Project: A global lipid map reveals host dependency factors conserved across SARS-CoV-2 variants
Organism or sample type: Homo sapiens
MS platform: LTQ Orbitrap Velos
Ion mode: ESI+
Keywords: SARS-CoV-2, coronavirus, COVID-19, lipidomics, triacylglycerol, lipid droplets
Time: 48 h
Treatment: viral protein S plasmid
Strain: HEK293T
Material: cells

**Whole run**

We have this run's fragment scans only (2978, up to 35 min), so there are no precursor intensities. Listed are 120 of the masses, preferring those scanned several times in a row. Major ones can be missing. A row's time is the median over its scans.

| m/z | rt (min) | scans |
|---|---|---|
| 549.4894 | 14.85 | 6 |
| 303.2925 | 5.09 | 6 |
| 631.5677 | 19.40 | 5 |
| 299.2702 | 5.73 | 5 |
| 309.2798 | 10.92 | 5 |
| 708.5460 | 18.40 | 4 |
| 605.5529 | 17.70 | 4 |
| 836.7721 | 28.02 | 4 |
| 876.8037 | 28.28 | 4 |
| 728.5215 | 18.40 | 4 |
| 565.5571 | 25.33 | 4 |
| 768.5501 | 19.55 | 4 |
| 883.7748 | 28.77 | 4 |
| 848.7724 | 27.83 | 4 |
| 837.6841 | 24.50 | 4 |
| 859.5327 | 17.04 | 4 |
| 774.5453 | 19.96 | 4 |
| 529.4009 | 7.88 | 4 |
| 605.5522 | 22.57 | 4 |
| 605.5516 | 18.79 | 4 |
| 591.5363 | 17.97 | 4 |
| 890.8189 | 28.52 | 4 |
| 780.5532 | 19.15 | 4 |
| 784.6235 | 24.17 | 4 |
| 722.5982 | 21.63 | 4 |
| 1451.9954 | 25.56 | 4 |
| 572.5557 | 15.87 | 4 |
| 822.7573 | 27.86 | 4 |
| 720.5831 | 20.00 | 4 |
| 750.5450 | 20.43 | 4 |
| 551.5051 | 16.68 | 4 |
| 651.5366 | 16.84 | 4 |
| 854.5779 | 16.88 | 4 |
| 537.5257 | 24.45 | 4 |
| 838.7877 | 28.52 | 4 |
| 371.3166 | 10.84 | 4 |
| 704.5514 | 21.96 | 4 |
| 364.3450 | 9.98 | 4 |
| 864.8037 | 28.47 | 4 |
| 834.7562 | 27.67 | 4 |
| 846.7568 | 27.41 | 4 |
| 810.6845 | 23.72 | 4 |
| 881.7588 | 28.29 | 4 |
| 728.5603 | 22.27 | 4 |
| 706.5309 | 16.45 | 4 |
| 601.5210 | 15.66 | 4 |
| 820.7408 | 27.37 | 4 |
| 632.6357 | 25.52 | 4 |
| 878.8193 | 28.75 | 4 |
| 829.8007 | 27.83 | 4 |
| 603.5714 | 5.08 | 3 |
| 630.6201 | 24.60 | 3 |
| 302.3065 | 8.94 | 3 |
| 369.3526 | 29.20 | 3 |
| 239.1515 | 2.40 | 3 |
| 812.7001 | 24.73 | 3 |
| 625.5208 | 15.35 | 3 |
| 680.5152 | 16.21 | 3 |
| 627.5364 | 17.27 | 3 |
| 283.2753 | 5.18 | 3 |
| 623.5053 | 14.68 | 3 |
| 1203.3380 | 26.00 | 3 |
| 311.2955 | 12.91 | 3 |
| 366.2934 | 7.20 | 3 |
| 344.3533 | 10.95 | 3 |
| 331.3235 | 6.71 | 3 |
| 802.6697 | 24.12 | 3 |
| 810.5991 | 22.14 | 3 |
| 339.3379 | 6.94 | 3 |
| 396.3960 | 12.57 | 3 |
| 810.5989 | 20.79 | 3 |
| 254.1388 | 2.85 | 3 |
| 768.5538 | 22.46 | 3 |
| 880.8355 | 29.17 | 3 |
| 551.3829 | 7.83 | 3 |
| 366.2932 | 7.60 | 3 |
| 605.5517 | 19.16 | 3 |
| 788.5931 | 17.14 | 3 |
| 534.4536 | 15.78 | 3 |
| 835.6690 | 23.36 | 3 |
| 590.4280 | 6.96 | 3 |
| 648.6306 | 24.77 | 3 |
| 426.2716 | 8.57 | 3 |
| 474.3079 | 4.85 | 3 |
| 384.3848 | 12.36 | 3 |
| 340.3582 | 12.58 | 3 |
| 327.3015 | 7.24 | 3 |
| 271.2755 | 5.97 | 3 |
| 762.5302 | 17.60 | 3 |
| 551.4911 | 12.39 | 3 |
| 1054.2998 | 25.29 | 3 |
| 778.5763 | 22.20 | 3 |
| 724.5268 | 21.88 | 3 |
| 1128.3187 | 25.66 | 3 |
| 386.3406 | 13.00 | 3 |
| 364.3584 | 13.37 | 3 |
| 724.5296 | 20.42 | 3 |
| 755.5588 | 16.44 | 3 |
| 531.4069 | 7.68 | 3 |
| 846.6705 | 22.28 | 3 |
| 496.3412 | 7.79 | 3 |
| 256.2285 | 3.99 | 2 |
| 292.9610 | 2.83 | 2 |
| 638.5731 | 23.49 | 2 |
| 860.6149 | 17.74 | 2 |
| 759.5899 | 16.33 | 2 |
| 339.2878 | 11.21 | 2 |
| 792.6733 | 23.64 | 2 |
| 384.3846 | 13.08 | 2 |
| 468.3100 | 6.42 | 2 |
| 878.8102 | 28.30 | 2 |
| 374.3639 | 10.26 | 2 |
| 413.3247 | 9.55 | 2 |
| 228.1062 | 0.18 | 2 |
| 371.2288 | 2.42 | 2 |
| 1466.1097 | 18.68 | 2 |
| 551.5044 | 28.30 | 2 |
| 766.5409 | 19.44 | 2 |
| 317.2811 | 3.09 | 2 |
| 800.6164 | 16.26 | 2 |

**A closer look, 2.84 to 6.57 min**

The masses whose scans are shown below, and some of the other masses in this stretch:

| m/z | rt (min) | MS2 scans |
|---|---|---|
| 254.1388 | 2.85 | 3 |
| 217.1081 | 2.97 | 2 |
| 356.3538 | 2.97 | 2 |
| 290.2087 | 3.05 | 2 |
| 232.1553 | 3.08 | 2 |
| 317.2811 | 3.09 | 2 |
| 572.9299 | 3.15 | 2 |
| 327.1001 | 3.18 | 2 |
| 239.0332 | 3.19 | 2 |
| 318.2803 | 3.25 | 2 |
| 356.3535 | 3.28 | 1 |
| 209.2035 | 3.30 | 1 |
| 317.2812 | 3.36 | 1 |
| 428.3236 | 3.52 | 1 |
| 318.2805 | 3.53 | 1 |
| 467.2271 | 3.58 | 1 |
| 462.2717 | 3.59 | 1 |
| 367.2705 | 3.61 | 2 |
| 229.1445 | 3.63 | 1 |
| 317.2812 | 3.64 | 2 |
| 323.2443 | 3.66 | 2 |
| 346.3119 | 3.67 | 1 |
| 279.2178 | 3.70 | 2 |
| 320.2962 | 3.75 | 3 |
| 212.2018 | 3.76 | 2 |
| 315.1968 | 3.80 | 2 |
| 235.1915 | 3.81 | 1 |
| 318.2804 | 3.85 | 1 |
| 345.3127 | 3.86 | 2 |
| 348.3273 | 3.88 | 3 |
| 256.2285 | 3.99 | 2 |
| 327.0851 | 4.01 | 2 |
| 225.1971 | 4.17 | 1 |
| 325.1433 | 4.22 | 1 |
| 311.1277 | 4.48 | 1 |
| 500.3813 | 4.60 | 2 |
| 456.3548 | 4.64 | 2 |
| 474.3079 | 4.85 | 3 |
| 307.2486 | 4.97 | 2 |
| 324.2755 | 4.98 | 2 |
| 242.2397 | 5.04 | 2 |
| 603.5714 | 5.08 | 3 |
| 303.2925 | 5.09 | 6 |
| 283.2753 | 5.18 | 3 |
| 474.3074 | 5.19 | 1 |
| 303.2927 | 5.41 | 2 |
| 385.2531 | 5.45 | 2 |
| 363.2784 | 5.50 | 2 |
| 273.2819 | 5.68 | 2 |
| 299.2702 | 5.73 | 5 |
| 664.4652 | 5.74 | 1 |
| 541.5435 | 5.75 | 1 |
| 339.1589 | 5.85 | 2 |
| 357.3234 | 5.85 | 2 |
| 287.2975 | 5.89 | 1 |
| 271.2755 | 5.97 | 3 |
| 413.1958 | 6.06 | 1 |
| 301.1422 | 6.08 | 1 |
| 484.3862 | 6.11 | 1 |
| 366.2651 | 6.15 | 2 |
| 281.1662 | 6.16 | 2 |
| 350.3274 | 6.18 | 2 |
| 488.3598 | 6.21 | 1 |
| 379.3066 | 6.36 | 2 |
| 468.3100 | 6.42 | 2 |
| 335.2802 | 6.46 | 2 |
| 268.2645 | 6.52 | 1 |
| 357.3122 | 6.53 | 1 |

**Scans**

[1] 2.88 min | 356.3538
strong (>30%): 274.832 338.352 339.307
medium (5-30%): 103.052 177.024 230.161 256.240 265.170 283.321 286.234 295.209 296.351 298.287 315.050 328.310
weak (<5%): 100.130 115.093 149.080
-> Ion formula probably C22H46NO2+. Much of the strong signal is not assigned to this ion.

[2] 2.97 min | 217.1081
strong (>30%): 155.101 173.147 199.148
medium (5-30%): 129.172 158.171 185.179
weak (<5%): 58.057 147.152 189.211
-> Ion formula probably C10H17O5+. This scan alone may not settle the call. Much of the strong signal is not assigned to this ion.

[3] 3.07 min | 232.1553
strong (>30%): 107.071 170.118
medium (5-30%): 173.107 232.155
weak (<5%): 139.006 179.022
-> Fragment formulas: 170.118 C9H16NO2+, 107.071 C4H11O3+. Ion formula probably C11H22NO4+. Estimated probability 0.64.

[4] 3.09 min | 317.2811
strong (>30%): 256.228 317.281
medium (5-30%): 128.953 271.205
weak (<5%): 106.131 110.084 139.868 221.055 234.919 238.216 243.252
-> Ion formula probably C17H37N2O3+. This ion alone may not settle the call. Estimated probability 0.59.

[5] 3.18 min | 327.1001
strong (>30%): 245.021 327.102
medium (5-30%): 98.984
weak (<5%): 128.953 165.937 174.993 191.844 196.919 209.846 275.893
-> Tentative formulas, best first: C20H16NaO3+ 0.10.

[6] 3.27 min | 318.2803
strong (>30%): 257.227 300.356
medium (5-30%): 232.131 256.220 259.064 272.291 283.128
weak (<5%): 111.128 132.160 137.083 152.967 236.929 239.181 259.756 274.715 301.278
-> Ion formula probably C21H36NO+. Estimated probability 0.86.

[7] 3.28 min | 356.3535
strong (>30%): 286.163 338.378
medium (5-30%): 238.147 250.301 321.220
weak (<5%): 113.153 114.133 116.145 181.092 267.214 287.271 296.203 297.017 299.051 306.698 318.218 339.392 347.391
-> Ion formula probably C22H46NO2+. Much of the strong signal is not assigned to this ion.

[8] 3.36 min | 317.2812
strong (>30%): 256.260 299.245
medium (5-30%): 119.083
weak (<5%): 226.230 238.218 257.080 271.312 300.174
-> Composition C17H37N2O3+; not identified further. This scan alone may not settle the call. Much of the strong signal is not assigned to this ion.

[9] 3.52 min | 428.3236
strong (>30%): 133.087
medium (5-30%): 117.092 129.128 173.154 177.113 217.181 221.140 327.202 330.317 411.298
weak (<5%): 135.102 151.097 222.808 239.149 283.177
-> Assigned ions: 177.113 C8H17O4+, 173.154 C10H21O2+, 133.087 C6H13O3+. [M+NH4]+ of C20H42O8; best candidate, uncertain: CCCCCCOCCOCCOCCOCCOCCOCCOCCO. Estimated probability 0.51. Class: Organooxygen compounds.
Ranked candidates for C20H42O8 [M+NH4]+: 0.51 CCCCCCOCCOCCOCCOCCOCCOCCOCCO; 0.10 CCC(C)CCOCCOCCOCCOCCOCCOCCOCCO; 0.06 CC(C)(C)CCOCCOCCOCCOCCOCCOCCOCCO; 0.03 CCCC(C)COCCOCCOCCOCCOCCOCCOCCO; 0.30 something else

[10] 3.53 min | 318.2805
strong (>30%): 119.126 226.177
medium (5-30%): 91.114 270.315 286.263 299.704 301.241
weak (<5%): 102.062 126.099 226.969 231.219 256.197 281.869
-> Ion formula probably C21H36NO+. This scan alone may not settle the call. Much of the strong signal is not assigned to this ion.

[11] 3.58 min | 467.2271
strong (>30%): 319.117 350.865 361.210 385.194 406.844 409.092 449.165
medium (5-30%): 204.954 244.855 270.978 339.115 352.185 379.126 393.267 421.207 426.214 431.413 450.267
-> Ion formula probably C22H36NaO9+. This ion alone may not settle the call. Much of the strong signal is not assigned to this ion.

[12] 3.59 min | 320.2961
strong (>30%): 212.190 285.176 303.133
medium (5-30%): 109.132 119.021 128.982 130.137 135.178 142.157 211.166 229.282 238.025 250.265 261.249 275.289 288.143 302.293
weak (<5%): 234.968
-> Ion formula probably C21H38NO+. This scan alone may not settle the call. Much of the strong signal is not assigned to this ion.

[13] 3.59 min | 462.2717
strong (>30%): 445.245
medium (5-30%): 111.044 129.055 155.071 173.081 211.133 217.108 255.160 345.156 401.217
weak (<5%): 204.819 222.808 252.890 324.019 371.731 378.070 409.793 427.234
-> Peaks explained: 445.245 C22H37O9+, 173.081 C8H13O4+. Ion C22H40NO9+, likely [M+NH4]+ of C22H36O9; structure open. Estimated probability 0.82.

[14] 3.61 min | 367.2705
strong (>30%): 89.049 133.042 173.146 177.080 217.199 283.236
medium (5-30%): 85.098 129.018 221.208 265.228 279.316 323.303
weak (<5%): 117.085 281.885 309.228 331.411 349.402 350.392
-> Composition C18H39O7+; not identified further. This scan alone may not settle the call. Much of the strong signal is not assigned to this ion.

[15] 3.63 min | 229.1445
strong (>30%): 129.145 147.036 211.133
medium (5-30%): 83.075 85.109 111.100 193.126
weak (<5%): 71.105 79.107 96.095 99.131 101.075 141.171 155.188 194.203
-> Composition C12H21O4+; not identified further. This scan alone may not settle the call.

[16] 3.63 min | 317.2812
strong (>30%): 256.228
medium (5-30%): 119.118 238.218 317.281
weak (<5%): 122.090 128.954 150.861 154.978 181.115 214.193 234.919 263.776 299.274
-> Peaks explained: 256.228 C15H30NO2+, 238.218 C15H28NO+, 119.118 C5H15N2O+. Ion C17H37N2O3+, likely [M+H]+ of C17H36N2O3; structure open. Estimated probability 0.84.
Ranked candidates for C17H36N2O3 [M+H]+: 0.08 O=C(CCCCCCCCCCCO)NCCCNCCO (in silico); 0.07 CCCCCCCCCC(O)CC(=O)NCCCNCCO (in silico); 0.85 something else

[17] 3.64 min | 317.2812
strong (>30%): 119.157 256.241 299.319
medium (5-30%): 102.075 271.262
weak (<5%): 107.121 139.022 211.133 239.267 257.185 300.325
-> Composition C17H37N2O3+; not identified further. This scan alone may not settle the call. Much of the strong signal is not assigned to this ion.

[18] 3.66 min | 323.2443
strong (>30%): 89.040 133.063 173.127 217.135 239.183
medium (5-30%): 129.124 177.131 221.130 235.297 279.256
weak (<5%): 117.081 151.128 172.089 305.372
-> Composition C16H35O6+; not identified further. This scan alone may not settle the call. Much of the strong signal is not assigned to this ion.

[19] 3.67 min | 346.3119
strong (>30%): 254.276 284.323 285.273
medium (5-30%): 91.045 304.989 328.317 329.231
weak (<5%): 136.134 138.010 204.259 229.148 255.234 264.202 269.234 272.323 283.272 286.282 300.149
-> Ion formula probably C23H40NO+. This scan alone may not settle the call. Much of the strong signal is not assigned to this ion.

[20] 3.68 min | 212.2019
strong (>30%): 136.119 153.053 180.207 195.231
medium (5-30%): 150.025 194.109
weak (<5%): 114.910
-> Ion formula probably C13H26NO+. Much of the strong signal is not assigned to this ion.

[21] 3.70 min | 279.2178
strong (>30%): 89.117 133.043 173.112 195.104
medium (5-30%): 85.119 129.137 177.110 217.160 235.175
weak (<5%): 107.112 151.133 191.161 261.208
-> Composition C14H31O5+; not identified further. This scan alone may not settle the call. Much of the strong signal is not assigned to this ion.

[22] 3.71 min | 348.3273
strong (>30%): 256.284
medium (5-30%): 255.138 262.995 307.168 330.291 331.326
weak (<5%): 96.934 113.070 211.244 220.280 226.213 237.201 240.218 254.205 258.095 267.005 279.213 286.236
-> Ion formula probably C23H42NO+. This scan alone may not settle the call. Much of the strong signal is not assigned to this ion.

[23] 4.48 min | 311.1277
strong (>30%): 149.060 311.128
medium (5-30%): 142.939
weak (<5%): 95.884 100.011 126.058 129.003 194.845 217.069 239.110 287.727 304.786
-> Tentative formulas, best first: C19H19O4+ 0.31.

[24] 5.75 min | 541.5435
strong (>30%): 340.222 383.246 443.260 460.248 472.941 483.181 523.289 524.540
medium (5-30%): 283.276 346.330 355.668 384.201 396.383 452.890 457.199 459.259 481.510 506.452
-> Ion formula probably C32H69N4O2+. This ion alone may not settle the call. Much of the strong signal is not assigned to this ion.

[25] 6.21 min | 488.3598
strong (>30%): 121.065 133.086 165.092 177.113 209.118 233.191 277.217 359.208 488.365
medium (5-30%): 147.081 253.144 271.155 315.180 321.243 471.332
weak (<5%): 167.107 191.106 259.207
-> Assigned product ions: 359.208 C18H31O7+, 233.191 C16H25O+, 165.092 C10H13O2+. Composition C26H50NO7+; not identified further. Estimated probability 1.00. Class: Benzene and substituted derivatives.

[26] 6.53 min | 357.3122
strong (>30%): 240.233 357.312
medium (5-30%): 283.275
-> Composition C20H41N2O3+; not identified further. Estimated probability 0.99. Class: Carboxylic acids and derivatives.

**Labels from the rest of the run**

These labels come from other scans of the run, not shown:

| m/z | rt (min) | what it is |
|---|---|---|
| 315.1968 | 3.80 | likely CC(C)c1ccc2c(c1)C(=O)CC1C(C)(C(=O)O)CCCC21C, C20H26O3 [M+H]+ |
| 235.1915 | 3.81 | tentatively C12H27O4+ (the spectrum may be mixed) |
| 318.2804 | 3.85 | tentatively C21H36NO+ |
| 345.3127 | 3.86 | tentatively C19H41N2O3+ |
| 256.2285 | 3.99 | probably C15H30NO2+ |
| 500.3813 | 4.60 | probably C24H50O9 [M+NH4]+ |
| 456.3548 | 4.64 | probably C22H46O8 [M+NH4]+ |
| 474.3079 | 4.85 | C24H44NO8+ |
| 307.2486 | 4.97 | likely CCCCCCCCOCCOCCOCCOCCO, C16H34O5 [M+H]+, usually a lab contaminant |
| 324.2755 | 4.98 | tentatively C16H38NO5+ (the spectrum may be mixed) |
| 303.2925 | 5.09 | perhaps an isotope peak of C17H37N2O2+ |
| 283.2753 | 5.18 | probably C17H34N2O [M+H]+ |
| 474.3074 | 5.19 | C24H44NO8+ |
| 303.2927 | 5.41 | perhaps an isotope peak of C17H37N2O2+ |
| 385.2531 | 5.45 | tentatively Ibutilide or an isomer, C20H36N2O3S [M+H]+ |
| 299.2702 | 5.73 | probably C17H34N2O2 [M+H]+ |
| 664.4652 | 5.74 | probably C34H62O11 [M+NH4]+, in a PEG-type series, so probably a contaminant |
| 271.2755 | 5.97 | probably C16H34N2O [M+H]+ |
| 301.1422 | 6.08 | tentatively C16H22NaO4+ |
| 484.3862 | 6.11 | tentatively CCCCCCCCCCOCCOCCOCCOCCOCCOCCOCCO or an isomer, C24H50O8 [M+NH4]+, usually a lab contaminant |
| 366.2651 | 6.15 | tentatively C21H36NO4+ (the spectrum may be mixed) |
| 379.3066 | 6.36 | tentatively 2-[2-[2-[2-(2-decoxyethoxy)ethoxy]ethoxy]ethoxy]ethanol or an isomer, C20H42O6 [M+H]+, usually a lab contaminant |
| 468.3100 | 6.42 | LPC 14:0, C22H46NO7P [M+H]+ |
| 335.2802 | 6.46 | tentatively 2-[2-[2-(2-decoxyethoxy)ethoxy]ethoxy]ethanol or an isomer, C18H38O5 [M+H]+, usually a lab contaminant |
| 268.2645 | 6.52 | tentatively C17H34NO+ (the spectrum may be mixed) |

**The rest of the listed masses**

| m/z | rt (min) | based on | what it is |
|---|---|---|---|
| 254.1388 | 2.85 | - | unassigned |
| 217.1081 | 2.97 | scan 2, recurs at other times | tentatively C10H17O5+ (the spectrum may be mixed) (perhaps background, or a peak's tail) |
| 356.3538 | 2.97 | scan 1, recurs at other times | tentatively C22H46NO2+ (the spectrum may be mixed) (perhaps background, or a peak's tail) |
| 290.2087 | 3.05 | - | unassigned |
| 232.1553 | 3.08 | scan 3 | tentatively C11H22NO4+ |
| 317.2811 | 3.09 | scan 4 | tentatively C17H37N2O3+ |
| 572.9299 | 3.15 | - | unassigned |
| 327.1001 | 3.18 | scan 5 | unassigned |
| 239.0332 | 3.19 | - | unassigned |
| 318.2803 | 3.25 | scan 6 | tentatively C21H36NO+ |
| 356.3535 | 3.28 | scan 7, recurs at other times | tentatively C22H46NO2+ (the spectrum may be mixed) (perhaps background, or a peak's tail) |
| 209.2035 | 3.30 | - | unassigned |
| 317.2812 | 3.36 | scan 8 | probably C17H37N2O3+ (the spectrum may be mixed) |
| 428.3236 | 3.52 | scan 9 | tentatively CCCCCCOCCOCCOCCOCCOCCOCCOCCO, C20H42O8 [M+NH4]+, usually a lab contaminant |
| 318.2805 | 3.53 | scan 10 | tentatively C21H36NO+ (the spectrum may be mixed) |
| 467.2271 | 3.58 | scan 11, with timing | probably [M+Na]+ of the molecule that gives 462.2717 (C22H36O9) |
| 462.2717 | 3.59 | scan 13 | probably C22H36O9 [M+NH4]+ |
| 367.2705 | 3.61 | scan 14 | probably C18H39O7+ (the spectrum may be mixed) |
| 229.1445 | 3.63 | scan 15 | probably C12H21O4+ |
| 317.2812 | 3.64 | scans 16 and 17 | probably C17H36N2O3 [M+H]+ |
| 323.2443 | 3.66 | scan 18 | probably C16H35O6+ (the spectrum may be mixed) |
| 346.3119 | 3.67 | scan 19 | tentatively C23H40NO+ (the spectrum may be mixed) |
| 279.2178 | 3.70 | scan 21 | probably C14H31O5+ (the spectrum may be mixed) |
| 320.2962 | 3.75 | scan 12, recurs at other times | tentatively C21H38NO+ (the spectrum may be mixed) (perhaps background, or a peak's tail) |
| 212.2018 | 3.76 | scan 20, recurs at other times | tentatively C13H26NO+ (the spectrum may be mixed) (perhaps background, or a peak's tail) |
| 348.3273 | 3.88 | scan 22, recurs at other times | tentatively C23H42NO+ (the spectrum may be mixed) (perhaps background, or a peak's tail) |
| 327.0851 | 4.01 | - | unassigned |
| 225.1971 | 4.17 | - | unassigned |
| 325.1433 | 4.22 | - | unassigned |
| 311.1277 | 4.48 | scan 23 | unassigned |
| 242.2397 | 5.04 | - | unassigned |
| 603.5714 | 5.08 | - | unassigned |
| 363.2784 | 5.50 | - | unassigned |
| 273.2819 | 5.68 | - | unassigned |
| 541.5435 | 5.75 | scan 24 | tentatively C32H69N4O2+ (the spectrum may be mixed) |
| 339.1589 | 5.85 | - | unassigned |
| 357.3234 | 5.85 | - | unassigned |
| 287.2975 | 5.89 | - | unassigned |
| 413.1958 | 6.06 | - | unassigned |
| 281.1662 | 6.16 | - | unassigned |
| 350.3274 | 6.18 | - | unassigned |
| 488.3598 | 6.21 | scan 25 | C26H50NO7+, in a PEG-type series, so probably a contaminant |
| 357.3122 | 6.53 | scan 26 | C20H41N2O3+ |

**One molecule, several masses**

- At 3.59 min, 2 masses probably come from one molecule, C22H36O9: 462.2717 [M+NH4]+ and 467.2271 [M+Na]+.